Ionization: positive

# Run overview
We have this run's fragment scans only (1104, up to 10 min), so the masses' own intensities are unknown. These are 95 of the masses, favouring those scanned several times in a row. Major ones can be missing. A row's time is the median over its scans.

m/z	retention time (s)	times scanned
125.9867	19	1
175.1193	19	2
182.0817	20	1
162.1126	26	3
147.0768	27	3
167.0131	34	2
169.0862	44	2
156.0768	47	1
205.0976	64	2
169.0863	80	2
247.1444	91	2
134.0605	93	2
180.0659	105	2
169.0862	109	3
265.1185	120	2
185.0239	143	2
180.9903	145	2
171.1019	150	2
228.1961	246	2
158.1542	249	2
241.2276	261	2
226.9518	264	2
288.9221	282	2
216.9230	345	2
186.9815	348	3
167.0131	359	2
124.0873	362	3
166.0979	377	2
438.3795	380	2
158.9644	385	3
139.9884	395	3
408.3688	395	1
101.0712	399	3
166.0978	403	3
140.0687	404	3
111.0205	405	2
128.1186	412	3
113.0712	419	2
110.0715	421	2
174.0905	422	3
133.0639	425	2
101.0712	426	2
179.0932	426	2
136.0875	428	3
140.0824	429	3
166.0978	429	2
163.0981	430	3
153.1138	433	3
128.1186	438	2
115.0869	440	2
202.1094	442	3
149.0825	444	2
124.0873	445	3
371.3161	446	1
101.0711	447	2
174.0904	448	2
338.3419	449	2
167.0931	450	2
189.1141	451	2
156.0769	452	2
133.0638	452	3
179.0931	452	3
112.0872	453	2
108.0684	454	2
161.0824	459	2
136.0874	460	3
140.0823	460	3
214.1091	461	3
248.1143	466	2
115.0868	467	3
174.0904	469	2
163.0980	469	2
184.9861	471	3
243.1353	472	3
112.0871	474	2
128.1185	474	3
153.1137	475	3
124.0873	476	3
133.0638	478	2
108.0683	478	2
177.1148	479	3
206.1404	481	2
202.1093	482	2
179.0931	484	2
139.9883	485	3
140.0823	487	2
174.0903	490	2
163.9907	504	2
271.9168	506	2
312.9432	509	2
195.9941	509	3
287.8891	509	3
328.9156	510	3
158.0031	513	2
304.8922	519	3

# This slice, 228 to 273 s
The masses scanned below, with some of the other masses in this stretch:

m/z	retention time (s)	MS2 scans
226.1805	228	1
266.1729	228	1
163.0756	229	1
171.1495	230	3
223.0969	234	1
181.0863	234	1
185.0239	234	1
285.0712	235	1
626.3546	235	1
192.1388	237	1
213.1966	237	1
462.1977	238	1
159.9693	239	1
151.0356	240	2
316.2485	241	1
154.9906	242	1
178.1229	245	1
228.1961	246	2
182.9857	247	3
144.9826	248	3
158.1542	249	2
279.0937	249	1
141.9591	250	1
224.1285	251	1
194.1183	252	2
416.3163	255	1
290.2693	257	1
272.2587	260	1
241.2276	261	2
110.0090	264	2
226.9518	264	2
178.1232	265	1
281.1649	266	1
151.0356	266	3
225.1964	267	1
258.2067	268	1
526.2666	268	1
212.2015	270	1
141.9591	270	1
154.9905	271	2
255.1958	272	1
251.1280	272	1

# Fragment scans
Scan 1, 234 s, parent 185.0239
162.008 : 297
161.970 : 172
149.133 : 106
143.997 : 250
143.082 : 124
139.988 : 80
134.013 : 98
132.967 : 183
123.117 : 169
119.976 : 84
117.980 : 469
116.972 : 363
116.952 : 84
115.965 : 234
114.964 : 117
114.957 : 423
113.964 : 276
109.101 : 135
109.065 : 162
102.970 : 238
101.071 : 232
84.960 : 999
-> Reads as inorganic or metal-containing ion. (p = 0.80)

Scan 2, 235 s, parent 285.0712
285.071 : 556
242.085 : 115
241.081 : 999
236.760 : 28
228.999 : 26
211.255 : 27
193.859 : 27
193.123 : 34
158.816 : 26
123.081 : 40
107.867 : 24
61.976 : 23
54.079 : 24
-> Tentative formulas, best first: C14H18ClO2S+ 0.19. Losses from the precursor: CO2 to 241.081.

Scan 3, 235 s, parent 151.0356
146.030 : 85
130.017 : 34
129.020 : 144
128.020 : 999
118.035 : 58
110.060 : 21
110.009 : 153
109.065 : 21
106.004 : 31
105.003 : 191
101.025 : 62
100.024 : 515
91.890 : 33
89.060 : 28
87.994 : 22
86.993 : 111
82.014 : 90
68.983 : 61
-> Likely magnesium adduct ion: MgC5H7N2O2+. (p = 0.79)

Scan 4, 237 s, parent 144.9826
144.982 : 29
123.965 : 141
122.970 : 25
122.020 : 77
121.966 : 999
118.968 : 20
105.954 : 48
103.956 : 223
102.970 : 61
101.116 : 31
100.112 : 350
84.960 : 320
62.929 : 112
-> Reads as inorganic or metal-containing ion. (p = 0.80)

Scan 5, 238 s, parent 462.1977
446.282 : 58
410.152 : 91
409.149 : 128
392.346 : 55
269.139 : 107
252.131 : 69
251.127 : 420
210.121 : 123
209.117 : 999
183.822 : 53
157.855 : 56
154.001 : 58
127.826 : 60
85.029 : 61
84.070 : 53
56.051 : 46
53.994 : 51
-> Ion formula probably C20H32NO11+. The call may need more than this one scan. (p = 0.54).
Annotated peaks: 409.149 = C20H25O9+ (2 H2O + NH3 lost); 269.139 = C14H21O5+ (C6H11NO6 lost); 251.127 = C14H19O4+; 209.117 = C12H17O3+; 85.029 = C4H5O2+

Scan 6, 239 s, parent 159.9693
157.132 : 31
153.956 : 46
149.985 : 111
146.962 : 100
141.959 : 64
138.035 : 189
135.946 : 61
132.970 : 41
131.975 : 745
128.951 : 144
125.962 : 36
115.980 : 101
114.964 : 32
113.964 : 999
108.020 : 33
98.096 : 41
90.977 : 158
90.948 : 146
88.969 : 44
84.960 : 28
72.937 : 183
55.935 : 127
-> Reads as inorganic or metal-containing ion. (p = 0.80)

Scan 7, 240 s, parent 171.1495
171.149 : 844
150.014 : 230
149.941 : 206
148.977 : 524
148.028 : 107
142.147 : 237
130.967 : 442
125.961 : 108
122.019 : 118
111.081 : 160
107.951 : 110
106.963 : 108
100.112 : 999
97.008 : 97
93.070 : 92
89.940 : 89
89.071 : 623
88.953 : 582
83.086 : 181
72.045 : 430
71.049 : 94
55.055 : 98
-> C9H19N2O+; most likely C9H18N2O as [M+H]+. No structure assigned. (p = 0.87).
Candidates for C9H18N2O [M+H]+, with the chance of each: 3-Cyclohexyl-1,1-dimethylurea, CN(C)C(=O)NC1CCCCC1: 31%; 1-Cyclohexyl-3-ethylurea, CCNC(=O)NC1CCCCC1: 4%; something else: 65%
Annotated peaks: 171.149 = C9H19N2O+ precursor; 111.081 = C7H11O+ (C2H8N2 lost); 100.112 = C6H14N+ (C3H5NO lost); 93.070 = C7H9+; 89.071 = C3H9N2O+ (C6H10 lost); 83.086 = C6H11+ (C3H8N2O lost); 72.045 = C3H6NO+ (C6H13N lost); 71.049 = C4H7O+ (C5H12N2 lost); 55.055 = C4H7+ (C5H12N2O lost)

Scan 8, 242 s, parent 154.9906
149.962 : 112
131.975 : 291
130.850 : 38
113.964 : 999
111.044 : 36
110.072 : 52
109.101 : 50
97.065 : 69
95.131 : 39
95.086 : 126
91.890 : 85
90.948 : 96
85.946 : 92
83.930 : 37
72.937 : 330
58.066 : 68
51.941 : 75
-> Reads as inorganic or metal-containing ion. (p = 0.80)

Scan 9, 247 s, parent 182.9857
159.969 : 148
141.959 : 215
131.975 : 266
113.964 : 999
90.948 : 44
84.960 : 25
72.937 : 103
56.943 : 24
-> Reads as inorganic or metal-containing ion. (p = 0.80)

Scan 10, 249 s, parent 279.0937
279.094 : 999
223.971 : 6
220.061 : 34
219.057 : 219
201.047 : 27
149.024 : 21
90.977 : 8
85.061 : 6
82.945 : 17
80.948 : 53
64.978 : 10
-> Ion formula probably C18H16OP+.

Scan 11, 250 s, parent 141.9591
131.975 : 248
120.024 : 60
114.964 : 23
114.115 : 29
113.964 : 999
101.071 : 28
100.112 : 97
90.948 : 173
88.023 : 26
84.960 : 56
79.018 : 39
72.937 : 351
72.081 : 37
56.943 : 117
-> Reads as inorganic or metal-containing ion. (p = 0.80)

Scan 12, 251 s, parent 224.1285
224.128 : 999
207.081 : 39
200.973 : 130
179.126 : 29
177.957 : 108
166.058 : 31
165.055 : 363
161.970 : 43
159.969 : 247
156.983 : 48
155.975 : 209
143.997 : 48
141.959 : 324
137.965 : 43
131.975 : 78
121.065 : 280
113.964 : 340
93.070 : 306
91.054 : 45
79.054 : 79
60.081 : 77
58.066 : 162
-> Ion formula C12H18NO3+; adduct and structure open.

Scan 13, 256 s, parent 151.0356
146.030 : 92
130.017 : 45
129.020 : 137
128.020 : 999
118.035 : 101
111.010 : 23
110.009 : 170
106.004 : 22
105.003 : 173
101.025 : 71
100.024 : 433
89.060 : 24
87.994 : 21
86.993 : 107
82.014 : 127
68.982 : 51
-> Likely magnesium adduct ion: MgC5H7N2O2+. (p = 0.79)

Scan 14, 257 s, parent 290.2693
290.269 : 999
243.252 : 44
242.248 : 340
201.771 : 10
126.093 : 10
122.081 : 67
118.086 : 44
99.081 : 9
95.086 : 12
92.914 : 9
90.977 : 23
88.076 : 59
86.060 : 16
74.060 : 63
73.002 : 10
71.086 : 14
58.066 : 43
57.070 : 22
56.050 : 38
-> C16H36NO3+; most likely C16H35NO3 as [M+H]+. No structure assigned. (p = 0.90). Class: Organonitrogen compounds.
Candidates for C16H35NO3 [M+H]+, with the chance of each: N,N-bis(2-hydroxyethyl)dodecan-1-amine oxide, CCCCCCCCCCCC[N+]([O-])(CCO)CCO: 49%; something else: 51%
Annotated peaks: 290.269 = C16H36NO3+ precursor; 242.248 = C15H32NO+ (CH4O2 lost); 122.081 = C4H12NO3+ (C12H24 lost); 118.086 = C5H12NO2+ (C11H24O lost); 88.076 = C4H10NO+; 86.060 = C4H8NO+; 74.060 = C3H8NO+; 71.086 = C5H11+; 58.066 = C3H8N+; 57.070 = C4H9+; 56.050 = C3H6N+

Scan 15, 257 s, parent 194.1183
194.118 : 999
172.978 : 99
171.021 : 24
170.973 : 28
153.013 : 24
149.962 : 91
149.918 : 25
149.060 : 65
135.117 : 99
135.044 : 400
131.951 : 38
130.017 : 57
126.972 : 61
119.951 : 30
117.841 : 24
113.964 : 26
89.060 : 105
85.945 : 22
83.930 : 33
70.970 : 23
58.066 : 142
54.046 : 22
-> Ion formula probably C11H16NO2+. (p = 0.66).
Candidates for C11H16NO2 [M]+, with the chance of each: (3-carboxyphenyl)methyl-trimethylazanium, C[N+](C)(C)Cc1cccc(C(=O)O)c1: 47%; (4-carboxyphenyl)methyl-trimethylazanium, C[N+](C)(C)Cc1ccc(C(=O)O)cc1: 5%; something else: 48%
Annotated peaks: 194.118 = C11H16NO2+ precursor; 149.060 = C9H9O2+ (C2H7N lost); 135.117 = C10H15+ (CHNO2 lost); 135.044 = C8H7O2+ (C3H9N lost); 58.066 = C3H8N+ (C8H8O2 lost)

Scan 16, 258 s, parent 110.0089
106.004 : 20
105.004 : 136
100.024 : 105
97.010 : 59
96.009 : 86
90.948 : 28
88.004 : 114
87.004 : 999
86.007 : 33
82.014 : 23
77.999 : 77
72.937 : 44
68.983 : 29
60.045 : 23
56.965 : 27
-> Likely magnesium adduct ion: MgC3H4NO2+. (p = 0.94)

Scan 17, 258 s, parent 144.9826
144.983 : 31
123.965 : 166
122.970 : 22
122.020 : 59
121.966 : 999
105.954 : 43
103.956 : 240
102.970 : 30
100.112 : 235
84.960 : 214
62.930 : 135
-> Reads as inorganic or metal-containing ion. (p = 0.80)

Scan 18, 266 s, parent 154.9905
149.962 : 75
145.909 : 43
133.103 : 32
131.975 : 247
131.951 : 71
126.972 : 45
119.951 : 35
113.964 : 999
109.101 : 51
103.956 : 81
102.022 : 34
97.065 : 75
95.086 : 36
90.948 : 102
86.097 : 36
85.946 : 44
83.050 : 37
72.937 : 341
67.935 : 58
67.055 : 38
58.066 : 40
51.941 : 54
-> Reads as inorganic or metal-containing ion. (p = 0.80)

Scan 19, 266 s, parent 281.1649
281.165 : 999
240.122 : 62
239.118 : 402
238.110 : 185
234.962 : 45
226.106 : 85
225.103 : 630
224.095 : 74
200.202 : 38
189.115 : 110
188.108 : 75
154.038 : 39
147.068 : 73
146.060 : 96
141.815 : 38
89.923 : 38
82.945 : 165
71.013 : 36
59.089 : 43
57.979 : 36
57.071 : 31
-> Ion formula probably C18H21N2O+. (p = 0.73).
Annotated peaks: 281.165 = C18H21N2O+ precursor; 239.118 = C15H15N2O+ (C3H6 lost); 238.110 = C15H14N2O+•; 225.103 = C14H13N2O+ (C4H8 lost); 224.095 = C14H12N2O+•; 189.115 = C12H15NO+•; 188.108 = C12H14NO+ (C6H7N lost); 147.068 = C9H9NO+•; 146.060 = C9H8NO+ (C9H13N lost); 57.071 = C4H9+

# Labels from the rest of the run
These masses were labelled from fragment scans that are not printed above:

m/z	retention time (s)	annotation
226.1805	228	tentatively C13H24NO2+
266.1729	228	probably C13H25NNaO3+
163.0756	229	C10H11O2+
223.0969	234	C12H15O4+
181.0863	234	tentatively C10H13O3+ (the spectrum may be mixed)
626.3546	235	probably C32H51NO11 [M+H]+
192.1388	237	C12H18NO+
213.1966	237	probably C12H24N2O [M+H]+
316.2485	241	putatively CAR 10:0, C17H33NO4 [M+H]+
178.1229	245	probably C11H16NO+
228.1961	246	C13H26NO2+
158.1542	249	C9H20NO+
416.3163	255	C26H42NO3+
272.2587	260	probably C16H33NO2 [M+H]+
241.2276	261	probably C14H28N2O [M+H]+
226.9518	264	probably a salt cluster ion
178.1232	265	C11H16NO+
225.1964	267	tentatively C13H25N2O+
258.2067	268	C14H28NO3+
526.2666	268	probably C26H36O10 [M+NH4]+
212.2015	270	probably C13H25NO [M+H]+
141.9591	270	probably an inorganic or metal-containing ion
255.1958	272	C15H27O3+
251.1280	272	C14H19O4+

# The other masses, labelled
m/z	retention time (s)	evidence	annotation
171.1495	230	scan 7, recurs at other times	probably C9H18N2O [M+H]+ (perhaps background, or a peak's tail)
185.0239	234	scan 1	probably an inorganic or metal-containing ion
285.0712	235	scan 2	no label
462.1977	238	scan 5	tentatively C20H32NO11+
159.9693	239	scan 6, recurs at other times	probably an inorganic or metal-containing ion (perhaps background, or a peak's tail)
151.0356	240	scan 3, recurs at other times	probably a magnesium adduct ion (perhaps background, or a peak's tail)
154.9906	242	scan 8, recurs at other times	probably an inorganic or metal-containing ion (perhaps background, or a peak's tail)
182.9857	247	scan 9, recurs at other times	probably an inorganic or metal-containing ion (perhaps background, or a peak's tail)
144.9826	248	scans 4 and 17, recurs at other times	probably an inorganic or metal-containing ion (perhaps background, or a peak's tail)
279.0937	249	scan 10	tentatively C18H16OP+
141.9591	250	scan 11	probably an inorganic or metal-containing ion
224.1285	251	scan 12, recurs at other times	probably C12H18NO3+ (perhaps background, or a peak's tail)
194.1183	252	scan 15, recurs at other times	tentatively C11H16NO2+ (perhaps background, or a peak's tail)
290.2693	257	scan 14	probably C16H35NO3 [M+H]+
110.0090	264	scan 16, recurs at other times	probably a magnesium adduct ion (perhaps background, or a peak's tail)
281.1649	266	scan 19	tentatively C18H21N2O+
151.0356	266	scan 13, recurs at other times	probably a magnesium adduct ion (perhaps background, or a peak's tail)
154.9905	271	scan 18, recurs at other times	probably an inorganic or metal-containing ion (perhaps background, or a peak's tail)